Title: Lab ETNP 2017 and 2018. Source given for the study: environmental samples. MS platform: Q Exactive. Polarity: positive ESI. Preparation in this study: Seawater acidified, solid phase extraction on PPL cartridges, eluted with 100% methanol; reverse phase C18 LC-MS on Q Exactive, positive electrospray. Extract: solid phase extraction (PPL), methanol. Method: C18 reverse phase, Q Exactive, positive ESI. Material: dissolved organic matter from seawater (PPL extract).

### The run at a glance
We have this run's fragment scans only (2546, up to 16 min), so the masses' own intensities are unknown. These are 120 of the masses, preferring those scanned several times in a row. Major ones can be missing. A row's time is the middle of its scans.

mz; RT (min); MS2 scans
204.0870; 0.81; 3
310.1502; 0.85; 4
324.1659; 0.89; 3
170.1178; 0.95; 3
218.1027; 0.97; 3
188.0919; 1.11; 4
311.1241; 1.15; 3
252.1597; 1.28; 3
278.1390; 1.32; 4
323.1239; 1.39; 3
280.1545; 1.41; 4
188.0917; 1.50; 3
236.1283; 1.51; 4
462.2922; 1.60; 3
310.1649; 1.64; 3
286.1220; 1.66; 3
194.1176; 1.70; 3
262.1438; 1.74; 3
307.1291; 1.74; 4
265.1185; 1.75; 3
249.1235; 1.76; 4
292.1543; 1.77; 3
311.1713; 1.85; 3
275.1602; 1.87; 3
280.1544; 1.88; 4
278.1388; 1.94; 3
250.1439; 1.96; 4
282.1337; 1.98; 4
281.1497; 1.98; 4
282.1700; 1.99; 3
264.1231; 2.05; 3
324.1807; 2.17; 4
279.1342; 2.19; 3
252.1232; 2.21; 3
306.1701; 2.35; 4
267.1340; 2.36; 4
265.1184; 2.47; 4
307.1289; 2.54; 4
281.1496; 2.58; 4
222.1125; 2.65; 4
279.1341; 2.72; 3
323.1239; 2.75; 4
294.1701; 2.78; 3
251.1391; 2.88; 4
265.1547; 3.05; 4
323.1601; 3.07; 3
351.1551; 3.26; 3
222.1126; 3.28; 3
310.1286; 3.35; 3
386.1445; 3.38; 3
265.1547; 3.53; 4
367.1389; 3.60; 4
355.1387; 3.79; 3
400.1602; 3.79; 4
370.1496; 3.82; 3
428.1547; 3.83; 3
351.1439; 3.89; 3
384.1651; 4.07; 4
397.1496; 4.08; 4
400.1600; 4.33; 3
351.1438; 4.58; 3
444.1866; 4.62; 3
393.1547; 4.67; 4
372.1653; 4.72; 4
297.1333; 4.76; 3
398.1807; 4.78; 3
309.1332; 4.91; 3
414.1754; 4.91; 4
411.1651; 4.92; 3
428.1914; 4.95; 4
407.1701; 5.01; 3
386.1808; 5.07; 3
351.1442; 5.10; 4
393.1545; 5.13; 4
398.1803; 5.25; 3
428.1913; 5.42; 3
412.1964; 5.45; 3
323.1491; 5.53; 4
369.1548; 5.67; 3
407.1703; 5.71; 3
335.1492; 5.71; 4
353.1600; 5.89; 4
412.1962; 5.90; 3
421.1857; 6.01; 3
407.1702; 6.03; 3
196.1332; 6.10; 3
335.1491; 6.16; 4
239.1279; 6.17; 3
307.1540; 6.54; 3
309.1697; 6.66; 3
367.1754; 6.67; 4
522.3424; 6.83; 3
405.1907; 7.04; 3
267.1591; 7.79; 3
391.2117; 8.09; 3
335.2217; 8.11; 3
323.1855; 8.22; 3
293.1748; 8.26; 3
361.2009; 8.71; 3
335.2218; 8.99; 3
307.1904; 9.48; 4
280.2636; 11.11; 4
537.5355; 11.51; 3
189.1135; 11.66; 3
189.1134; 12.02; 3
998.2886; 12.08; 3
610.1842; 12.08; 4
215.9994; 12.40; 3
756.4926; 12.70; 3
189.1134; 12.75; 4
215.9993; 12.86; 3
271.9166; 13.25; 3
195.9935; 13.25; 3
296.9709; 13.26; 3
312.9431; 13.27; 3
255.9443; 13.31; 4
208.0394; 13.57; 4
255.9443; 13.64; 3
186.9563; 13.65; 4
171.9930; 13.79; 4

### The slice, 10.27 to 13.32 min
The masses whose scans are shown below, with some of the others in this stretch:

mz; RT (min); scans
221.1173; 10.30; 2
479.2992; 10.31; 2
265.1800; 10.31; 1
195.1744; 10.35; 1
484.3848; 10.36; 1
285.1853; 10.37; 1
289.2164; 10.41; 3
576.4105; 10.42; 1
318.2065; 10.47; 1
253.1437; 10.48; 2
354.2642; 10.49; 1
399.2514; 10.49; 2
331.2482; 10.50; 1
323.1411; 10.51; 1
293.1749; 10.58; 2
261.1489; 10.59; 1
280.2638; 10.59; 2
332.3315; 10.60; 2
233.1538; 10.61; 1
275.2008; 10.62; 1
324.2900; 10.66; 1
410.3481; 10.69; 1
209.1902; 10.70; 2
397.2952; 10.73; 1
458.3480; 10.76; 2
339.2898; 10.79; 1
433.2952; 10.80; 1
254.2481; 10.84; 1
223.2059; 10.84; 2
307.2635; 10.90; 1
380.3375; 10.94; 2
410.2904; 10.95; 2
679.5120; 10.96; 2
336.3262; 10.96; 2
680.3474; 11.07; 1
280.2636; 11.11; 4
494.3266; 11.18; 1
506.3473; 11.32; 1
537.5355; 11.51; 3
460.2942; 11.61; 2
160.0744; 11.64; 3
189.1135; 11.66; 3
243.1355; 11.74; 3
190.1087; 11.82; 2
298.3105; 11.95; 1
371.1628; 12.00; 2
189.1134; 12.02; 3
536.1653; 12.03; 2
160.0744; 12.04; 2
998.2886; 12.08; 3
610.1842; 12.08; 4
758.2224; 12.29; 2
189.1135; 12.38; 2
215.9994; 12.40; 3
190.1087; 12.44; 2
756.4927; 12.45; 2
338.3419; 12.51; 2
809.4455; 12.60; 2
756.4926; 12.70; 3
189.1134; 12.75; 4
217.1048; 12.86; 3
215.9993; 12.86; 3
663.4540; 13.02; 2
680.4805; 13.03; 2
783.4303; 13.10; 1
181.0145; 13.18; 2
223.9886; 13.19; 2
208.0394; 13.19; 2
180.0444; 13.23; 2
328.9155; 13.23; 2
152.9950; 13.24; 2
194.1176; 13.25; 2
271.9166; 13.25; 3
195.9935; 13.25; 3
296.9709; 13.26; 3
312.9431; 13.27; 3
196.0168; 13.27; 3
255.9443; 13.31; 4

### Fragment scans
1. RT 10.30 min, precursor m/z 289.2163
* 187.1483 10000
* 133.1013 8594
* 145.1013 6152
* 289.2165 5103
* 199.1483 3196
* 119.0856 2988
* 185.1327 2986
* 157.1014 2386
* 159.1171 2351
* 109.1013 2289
Composition C19H29O2+; not identified further.
Peak formulas, by exact mass:
289.2165 precursor
199.1483 C15H19+
187.1483 C14H19+
185.1327 C14H17+
159.1171 C12H15+
157.1014 C12H13+
119.0856 C9H11+
109.1013 C8H13+

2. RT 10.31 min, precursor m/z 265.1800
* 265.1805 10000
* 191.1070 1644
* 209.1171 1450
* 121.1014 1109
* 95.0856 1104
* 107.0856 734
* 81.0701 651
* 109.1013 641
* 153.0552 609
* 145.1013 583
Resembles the [M+H-H2O]+ spectrum of Sclareolide (CC1(C)CCCC2(C)C1CCC1(C)OC(=O)CC12, m/z 233.1900); the precursor differs by +O2. Ion formula C16H25O3+. The scaffold is a hypothesis.
Peak formulas, by exact mass:
265.1805 precursor
209.1171 C12H17O3+
191.1070 C12H15O2+
153.0552 C8H9O3+
109.1013 C8H13+
107.0856 C8H11+
95.0856 C7H11+
81.0701 C6H9+

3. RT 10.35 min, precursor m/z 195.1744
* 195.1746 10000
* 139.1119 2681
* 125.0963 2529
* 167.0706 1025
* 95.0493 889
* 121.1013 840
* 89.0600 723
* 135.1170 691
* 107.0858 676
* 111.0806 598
C13H23O+; most likely C13H22O as [M+H]+. No structure assigned.
Peak formulas, by exact mass:
195.1746 precursor
139.1119 C9H15O+
135.1170 C10H15+
125.0963 C8H13O+
111.0806 C7H11O+
107.0858 C8H11+
95.0493 C6H7O+

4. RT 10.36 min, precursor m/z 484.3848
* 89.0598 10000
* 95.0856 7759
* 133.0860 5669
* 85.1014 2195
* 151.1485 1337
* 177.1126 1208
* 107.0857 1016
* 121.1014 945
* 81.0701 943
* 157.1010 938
C24H54NO8+; most likely C24H50O8 as [M+NH4]+. No structure assigned.
Ranked candidates for C24H50O8 [M+NH4]+:
CCCCCCCCCCOCCOCCOCCOCCOCCOCCOCCO: 50%
not listed: 50%
Peak formulas, by exact mass:
177.1126 C8H17O4+
157.1010 C12H13+
151.1485 C11H19+
107.0857 C8H11+
95.0856 C7H11+
89.0598 C4H9O2+
85.1014 C6H13+
81.0701 C6H9+

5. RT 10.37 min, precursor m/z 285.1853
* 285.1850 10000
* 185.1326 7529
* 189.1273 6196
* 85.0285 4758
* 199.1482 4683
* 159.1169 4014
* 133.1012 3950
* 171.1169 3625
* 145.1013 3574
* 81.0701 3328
Composition C19H25O2+; not identified further.
Peak formulas, by exact mass:
285.1850 precursor
199.1482 C15H19+
189.1273 C13H17O+
185.1326 C14H17+
171.1169 C13H15+
159.1169 C12H15+
85.0285 C4H5O2+
81.0701 C6H9+

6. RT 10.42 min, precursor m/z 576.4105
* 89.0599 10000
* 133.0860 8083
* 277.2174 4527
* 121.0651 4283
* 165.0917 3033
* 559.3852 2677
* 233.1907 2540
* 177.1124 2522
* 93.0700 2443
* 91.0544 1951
Composition C30H58NO9+; not identified further. Likely class: Benzene and substituted derivatives.
Peak formulas, by exact mass:
559.3852 C30H55O9+
277.2174 C18H29O2+
233.1907 C16H25O+
177.1124 C8H17O4+
165.0917 C10H13O2+
121.0651 C8H9O+
93.0700 C7H9+
91.0544 C7H7+
89.0599 C4H9O2+

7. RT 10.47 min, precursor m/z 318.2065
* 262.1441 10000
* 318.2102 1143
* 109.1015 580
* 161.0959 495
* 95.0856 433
Composition C19H28NO3+; not identified further.
Peak formulas, by exact mass:
318.2102 precursor
262.1441 C15H20NO3+
161.0959 C11H13O+
109.1015 C8H13+
95.0856 C7H11+

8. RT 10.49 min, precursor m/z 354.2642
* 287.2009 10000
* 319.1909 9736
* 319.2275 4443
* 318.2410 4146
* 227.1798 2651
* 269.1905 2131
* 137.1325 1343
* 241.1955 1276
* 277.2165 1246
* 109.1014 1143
C20H36NO4+; most likely C20H32O4 as [M+NH4]+. No structure assigned.
Peak formulas, by exact mass:
319.2275 C20H31O3+
287.2009 C19H27O2+
277.2165 C18H29O2+
269.1905 C19H25O+
241.1955 C18H25+
227.1798 C17H23+
137.1325 C10H17+
109.1014 C8H13+

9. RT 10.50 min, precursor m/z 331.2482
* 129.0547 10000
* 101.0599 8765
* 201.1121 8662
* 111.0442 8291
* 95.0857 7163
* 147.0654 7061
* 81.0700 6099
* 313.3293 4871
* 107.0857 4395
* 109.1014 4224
C18H35O5+; most likely C18H34O5 as [M+H]+. No structure assigned.
Peak formulas, by exact mass:
201.1121 C10H17O4+
147.0654 C6H11O4+
129.0547 C6H9O3+
111.0442 C6H7O2+
109.1014 C8H13+
107.0857 C8H11+
101.0599 C5H9O2+
95.0857 C7H11+
81.0700 C6H9+

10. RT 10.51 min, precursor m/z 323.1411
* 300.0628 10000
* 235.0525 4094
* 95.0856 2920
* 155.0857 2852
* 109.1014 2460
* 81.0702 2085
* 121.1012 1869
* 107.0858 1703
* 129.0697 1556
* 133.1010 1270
By mass alone: 155.0857 C12H11+, 129.0697 C10H9+, 109.1014 C8H13+, 107.0858 C8H11+, 95.0856 C7H11+, 81.0702 C6H9+.

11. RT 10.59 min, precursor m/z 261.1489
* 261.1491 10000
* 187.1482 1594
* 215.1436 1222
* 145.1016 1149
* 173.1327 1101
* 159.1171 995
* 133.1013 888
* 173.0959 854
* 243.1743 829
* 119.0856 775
Composition C16H21O3+; not identified further.
Peak formulas, by exact mass:
261.1491 precursor
215.1436 C15H19O+
187.1482 C14H19+
173.1327 C13H17+
173.0959 C12H13O+
159.1171 C12H15+
119.0856 C9H11+

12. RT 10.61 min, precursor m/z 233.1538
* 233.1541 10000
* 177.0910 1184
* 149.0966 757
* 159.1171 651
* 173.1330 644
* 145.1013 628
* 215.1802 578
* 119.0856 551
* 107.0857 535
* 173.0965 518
Composition C15H21O2+; not identified further.
Peak formulas, by exact mass:
233.1541 precursor
177.0910 C11H13O2+
173.1330 C13H17+
173.0965 C12H13O+
159.1171 C12H15+
149.0966 C10H13O+
119.0856 C9H11+
107.0857 C8H11+

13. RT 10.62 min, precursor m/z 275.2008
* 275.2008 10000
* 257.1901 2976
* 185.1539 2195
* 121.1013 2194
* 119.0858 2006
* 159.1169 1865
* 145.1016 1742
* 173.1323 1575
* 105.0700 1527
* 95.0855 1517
Composition C18H27O2+; not identified further.
Peak formulas, by exact mass:
275.2008 precursor
257.1901 C18H25O+
185.1539 C11H21O2+
173.1323 C13H17+
159.1169 C12H15+
119.0858 C9H11+
105.0700 C8H9+
95.0855 C7H11+

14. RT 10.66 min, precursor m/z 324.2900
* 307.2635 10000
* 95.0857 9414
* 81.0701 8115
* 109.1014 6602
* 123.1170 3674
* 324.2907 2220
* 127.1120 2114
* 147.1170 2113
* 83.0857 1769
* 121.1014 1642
Composition C20H38NO2+; not identified further.
Peak formulas, by exact mass:
324.2907 precursor
307.2635 C20H35O2+
147.1170 C11H15+
127.1120 C8H15O+
123.1170 C9H15+
109.1014 C8H13+
95.0857 C7H11+
83.0857 C6H11+
81.0701 C6H9+

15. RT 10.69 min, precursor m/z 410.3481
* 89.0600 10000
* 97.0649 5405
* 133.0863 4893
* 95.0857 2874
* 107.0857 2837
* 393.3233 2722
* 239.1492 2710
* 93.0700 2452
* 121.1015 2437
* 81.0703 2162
C21H48NO6+; most likely C21H44O6 as [M+NH4]+. No structure assigned. Likely class: Organooxygen compounds.
Ranked candidates for C21H44O6 [M+NH4]+:
2-[2-[2-[2-(2-undecoxyethoxy)ethoxy]ethoxy]ethoxy]ethanol, CCCCCCCCCCCOCCOCCOCCOCCOCCO: 11%
not listed: 89%
Peak formulas, by exact mass:
239.1492 C10H23O6+
107.0857 C8H11+
97.0649 C6H9O+
95.0857 C7H11+
93.0700 C7H9+
81.0703 C6H9+

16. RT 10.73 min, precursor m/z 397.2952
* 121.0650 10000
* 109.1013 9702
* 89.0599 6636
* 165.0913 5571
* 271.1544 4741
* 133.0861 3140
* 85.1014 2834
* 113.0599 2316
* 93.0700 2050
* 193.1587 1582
C23H41O5+; most likely C23H40O5 as [M+H]+. No structure assigned.
Ranked candidates for C23H40O5 [M+H]+:
nonoxynol 4, CCCCCCCCCc1ccc(OCCOCCOCCOCCO)cc1: 22%
not listed: 78%
Peak formulas, by exact mass:
271.1544 C14H23O5+
193.1587 C13H21O+
165.0913 C10H13O2+
121.0650 C8H9O+
113.0599 C6H9O2+
109.1013 C8H13+
93.0700 C7H9+
85.1014 C6H13+

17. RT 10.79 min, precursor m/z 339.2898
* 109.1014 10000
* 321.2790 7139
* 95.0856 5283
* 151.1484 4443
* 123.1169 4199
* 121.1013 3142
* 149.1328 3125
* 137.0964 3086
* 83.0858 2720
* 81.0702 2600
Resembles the [M+H]+ spectrum of FA 18:2 (m/z 281.2475); the precursor differs by +C3H6O. Ion C21H39O3+, neutral C21H38O3. The scaffold is a hypothesis.
Peak formulas, by exact mass:
321.2790 C21H37O2+
151.1484 C11H19+
149.1328 C11H17+
137.0964 C9H13O+
123.1169 C9H15+
109.1014 C8H13+
95.0856 C7H11+
83.0858 C6H11+
81.0702 C6H9+

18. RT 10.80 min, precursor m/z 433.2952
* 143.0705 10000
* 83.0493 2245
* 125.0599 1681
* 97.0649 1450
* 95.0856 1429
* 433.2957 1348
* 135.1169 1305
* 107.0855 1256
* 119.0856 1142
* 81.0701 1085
Composition C26H41O5+; not identified further.
Peak formulas, by exact mass:
433.2957 precursor
143.0705 C7H11O3+
135.1169 C10H15+
125.0599 C7H9O2+
119.0856 C9H11+
107.0855 C8H11+
97.0649 C6H9O+
95.0856 C7H11+
83.0493 C5H7O+
81.0701 C6H9+

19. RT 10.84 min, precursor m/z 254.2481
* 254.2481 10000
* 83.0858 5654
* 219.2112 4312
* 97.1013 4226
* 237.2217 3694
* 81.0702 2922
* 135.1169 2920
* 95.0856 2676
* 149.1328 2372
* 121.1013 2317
C16H32NO+; most likely C16H31NO as [M+H]+. No structure assigned. Likely class: Fatty Acyls.
Peak formulas, by exact mass:
254.2481 precursor
237.2217 C16H29O+
219.2112 C16H27+
135.1169 C10H15+
97.1013 C7H13+
95.0856 C7H11+
83.0858 C6H11+
81.0702 C6H9+

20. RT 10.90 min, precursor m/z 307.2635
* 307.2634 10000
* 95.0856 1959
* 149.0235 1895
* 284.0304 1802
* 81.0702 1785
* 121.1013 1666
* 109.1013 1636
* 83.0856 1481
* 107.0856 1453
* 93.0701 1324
Composition C20H35O2+; not identified further.
Peak formulas, by exact mass:
307.2634 precursor
109.1013 C8H13+
107.0856 C8H11+
95.0856 C7H11+
93.0701 C7H9+
83.0856 C6H11+
81.0702 C6H9+

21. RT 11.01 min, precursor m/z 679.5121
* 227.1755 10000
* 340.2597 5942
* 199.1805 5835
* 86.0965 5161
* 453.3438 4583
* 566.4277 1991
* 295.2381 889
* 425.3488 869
Composition C36H67N6O6+; not identified further. Likely class: Carboxylic acids and derivatives.
Peak formulas, by exact mass:
566.4277 C30H56N5O5+
453.3438 C24H45N4O4+
425.3488 C23H45N4O3+
340.2597 C18H34N3O3+
295.2381 C17H31N2O2+
227.1755 C12H23N2O2+
199.1805 C11H23N2O+
86.0965 C5H12N+

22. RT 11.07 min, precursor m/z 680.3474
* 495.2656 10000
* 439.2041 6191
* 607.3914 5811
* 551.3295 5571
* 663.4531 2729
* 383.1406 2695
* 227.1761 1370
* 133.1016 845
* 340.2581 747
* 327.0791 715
No confident match or formula.

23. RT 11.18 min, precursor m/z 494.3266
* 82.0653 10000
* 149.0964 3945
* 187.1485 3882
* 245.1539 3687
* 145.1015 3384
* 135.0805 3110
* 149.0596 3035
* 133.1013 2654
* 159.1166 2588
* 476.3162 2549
Ion formula probably C31H44NO4+.
Peak formulas, by exact mass:
476.3162 C31H42NO3+
245.1539 C16H21O2+
187.1485 C14H19+
159.1166 C12H15+
149.0964 C10H13O+
149.0596 C9H9O2+
135.0805 C9H11O+
82.0653 C5H8N+

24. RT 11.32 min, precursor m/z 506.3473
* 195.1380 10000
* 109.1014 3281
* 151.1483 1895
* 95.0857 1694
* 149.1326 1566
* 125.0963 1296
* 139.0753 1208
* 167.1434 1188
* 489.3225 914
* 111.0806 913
Composition C29H48NO6+; not identified further.
Peak formulas, by exact mass:
489.3225 C29H45O6+
195.1380 C12H19O2+
167.1434 C11H19O+
151.1483 C11H19+
149.1326 C11H17+
139.0753 C8H11O2+
125.0963 C8H13O+
111.0806 C7H11O+
109.1014 C8H13+
95.0857 C7H11+

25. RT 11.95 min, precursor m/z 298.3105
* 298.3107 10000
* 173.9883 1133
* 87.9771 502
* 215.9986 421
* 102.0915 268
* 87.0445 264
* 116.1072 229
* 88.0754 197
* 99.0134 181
Ion formula probably C19H40NO+. This scan alone may not settle the call.

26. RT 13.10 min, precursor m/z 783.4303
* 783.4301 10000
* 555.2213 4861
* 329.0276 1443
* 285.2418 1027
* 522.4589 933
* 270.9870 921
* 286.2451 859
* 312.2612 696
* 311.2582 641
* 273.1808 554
No confident match or formula.

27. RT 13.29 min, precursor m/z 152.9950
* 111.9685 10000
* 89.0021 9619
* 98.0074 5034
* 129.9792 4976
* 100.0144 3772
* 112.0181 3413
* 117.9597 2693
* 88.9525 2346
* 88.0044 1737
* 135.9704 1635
Unassigned.

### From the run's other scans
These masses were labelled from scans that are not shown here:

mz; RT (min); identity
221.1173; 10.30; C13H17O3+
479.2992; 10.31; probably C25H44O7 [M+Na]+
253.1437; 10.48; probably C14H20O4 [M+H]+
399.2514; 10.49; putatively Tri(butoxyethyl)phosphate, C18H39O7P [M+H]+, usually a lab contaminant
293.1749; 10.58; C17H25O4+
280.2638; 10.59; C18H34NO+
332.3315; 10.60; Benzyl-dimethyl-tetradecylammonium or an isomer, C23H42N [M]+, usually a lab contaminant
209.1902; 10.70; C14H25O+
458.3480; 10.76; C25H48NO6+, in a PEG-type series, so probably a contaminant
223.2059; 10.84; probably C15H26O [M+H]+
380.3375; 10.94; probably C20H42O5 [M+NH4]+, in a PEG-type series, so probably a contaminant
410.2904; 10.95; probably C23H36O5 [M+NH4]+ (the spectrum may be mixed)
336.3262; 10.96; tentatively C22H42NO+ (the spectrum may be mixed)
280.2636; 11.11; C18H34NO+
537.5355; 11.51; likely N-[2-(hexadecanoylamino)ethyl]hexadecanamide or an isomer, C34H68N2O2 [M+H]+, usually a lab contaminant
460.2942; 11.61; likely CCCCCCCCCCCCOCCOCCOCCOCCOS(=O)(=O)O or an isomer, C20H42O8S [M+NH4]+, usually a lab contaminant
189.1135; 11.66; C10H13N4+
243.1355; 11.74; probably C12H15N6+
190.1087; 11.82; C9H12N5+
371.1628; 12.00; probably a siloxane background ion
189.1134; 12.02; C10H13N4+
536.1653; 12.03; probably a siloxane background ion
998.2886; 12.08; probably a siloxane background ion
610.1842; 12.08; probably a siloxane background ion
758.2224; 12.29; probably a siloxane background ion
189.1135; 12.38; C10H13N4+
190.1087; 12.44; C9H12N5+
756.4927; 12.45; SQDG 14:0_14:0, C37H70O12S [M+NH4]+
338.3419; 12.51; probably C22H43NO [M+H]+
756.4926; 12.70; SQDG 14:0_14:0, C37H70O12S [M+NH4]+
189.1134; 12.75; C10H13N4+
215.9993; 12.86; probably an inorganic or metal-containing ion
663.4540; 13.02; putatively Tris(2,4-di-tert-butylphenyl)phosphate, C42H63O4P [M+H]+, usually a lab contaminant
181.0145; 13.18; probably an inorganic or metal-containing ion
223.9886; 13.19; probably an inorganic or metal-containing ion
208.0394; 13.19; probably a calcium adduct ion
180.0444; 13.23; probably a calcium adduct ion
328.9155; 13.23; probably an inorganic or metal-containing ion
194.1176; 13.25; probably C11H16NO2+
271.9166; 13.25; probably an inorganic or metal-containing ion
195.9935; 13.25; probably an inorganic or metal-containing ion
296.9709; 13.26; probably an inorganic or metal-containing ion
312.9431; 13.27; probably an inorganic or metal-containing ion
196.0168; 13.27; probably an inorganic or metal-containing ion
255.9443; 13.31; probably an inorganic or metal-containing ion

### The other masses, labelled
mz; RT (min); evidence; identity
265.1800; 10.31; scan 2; C16H25O3+
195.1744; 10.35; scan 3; probably C13H22O [M+H]+
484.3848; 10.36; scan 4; probably C24H50O8 [M+NH4]+
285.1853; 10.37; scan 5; C19H25O2+
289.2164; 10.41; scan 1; C19H29O2+
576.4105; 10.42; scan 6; C30H58NO9+
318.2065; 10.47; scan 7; C19H28NO3+
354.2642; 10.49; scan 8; probably C20H32O4 [M+NH4]+
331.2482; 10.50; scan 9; probably C18H34O5 [M+H]+
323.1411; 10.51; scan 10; unlabelled
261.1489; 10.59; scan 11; C16H21O3+
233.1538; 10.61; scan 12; C15H21O2+
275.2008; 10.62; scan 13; C18H27O2+
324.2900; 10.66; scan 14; C20H38NO2+
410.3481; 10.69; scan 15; probably C21H44O6 [M+NH4]+
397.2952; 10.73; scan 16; probably C23H40O5 [M+H]+
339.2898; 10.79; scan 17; probably C21H38O3 [M+H]+
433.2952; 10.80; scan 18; C26H41O5+
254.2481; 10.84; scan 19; probably C16H31NO [M+H]+
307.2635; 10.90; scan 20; C20H35O2+
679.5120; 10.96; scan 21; C36H67N6O6+
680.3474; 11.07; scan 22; unlabelled
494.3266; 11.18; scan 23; tentatively C31H44NO4+
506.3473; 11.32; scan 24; C29H48NO6+
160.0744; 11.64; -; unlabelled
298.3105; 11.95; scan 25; tentatively C19H40NO+
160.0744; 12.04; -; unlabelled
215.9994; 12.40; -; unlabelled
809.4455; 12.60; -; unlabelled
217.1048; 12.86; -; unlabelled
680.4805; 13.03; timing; probably [M+NH4]+ of the molecule that gives 663.4540 (putatively Tris(2,4-di-tert-butylphenyl)phosphate), usually a lab contaminant
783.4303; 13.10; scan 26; unlabelled
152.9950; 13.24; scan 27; unlabelled

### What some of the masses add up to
- At 13.02 min, 2 masses probably come from one molecule, putatively Tris(2,4-di-tert-butylphenyl)phosphate (C42H63O4P), usually a lab contaminant: 663.4540 [M+H]+ and 680.4805 [M+NH4]+.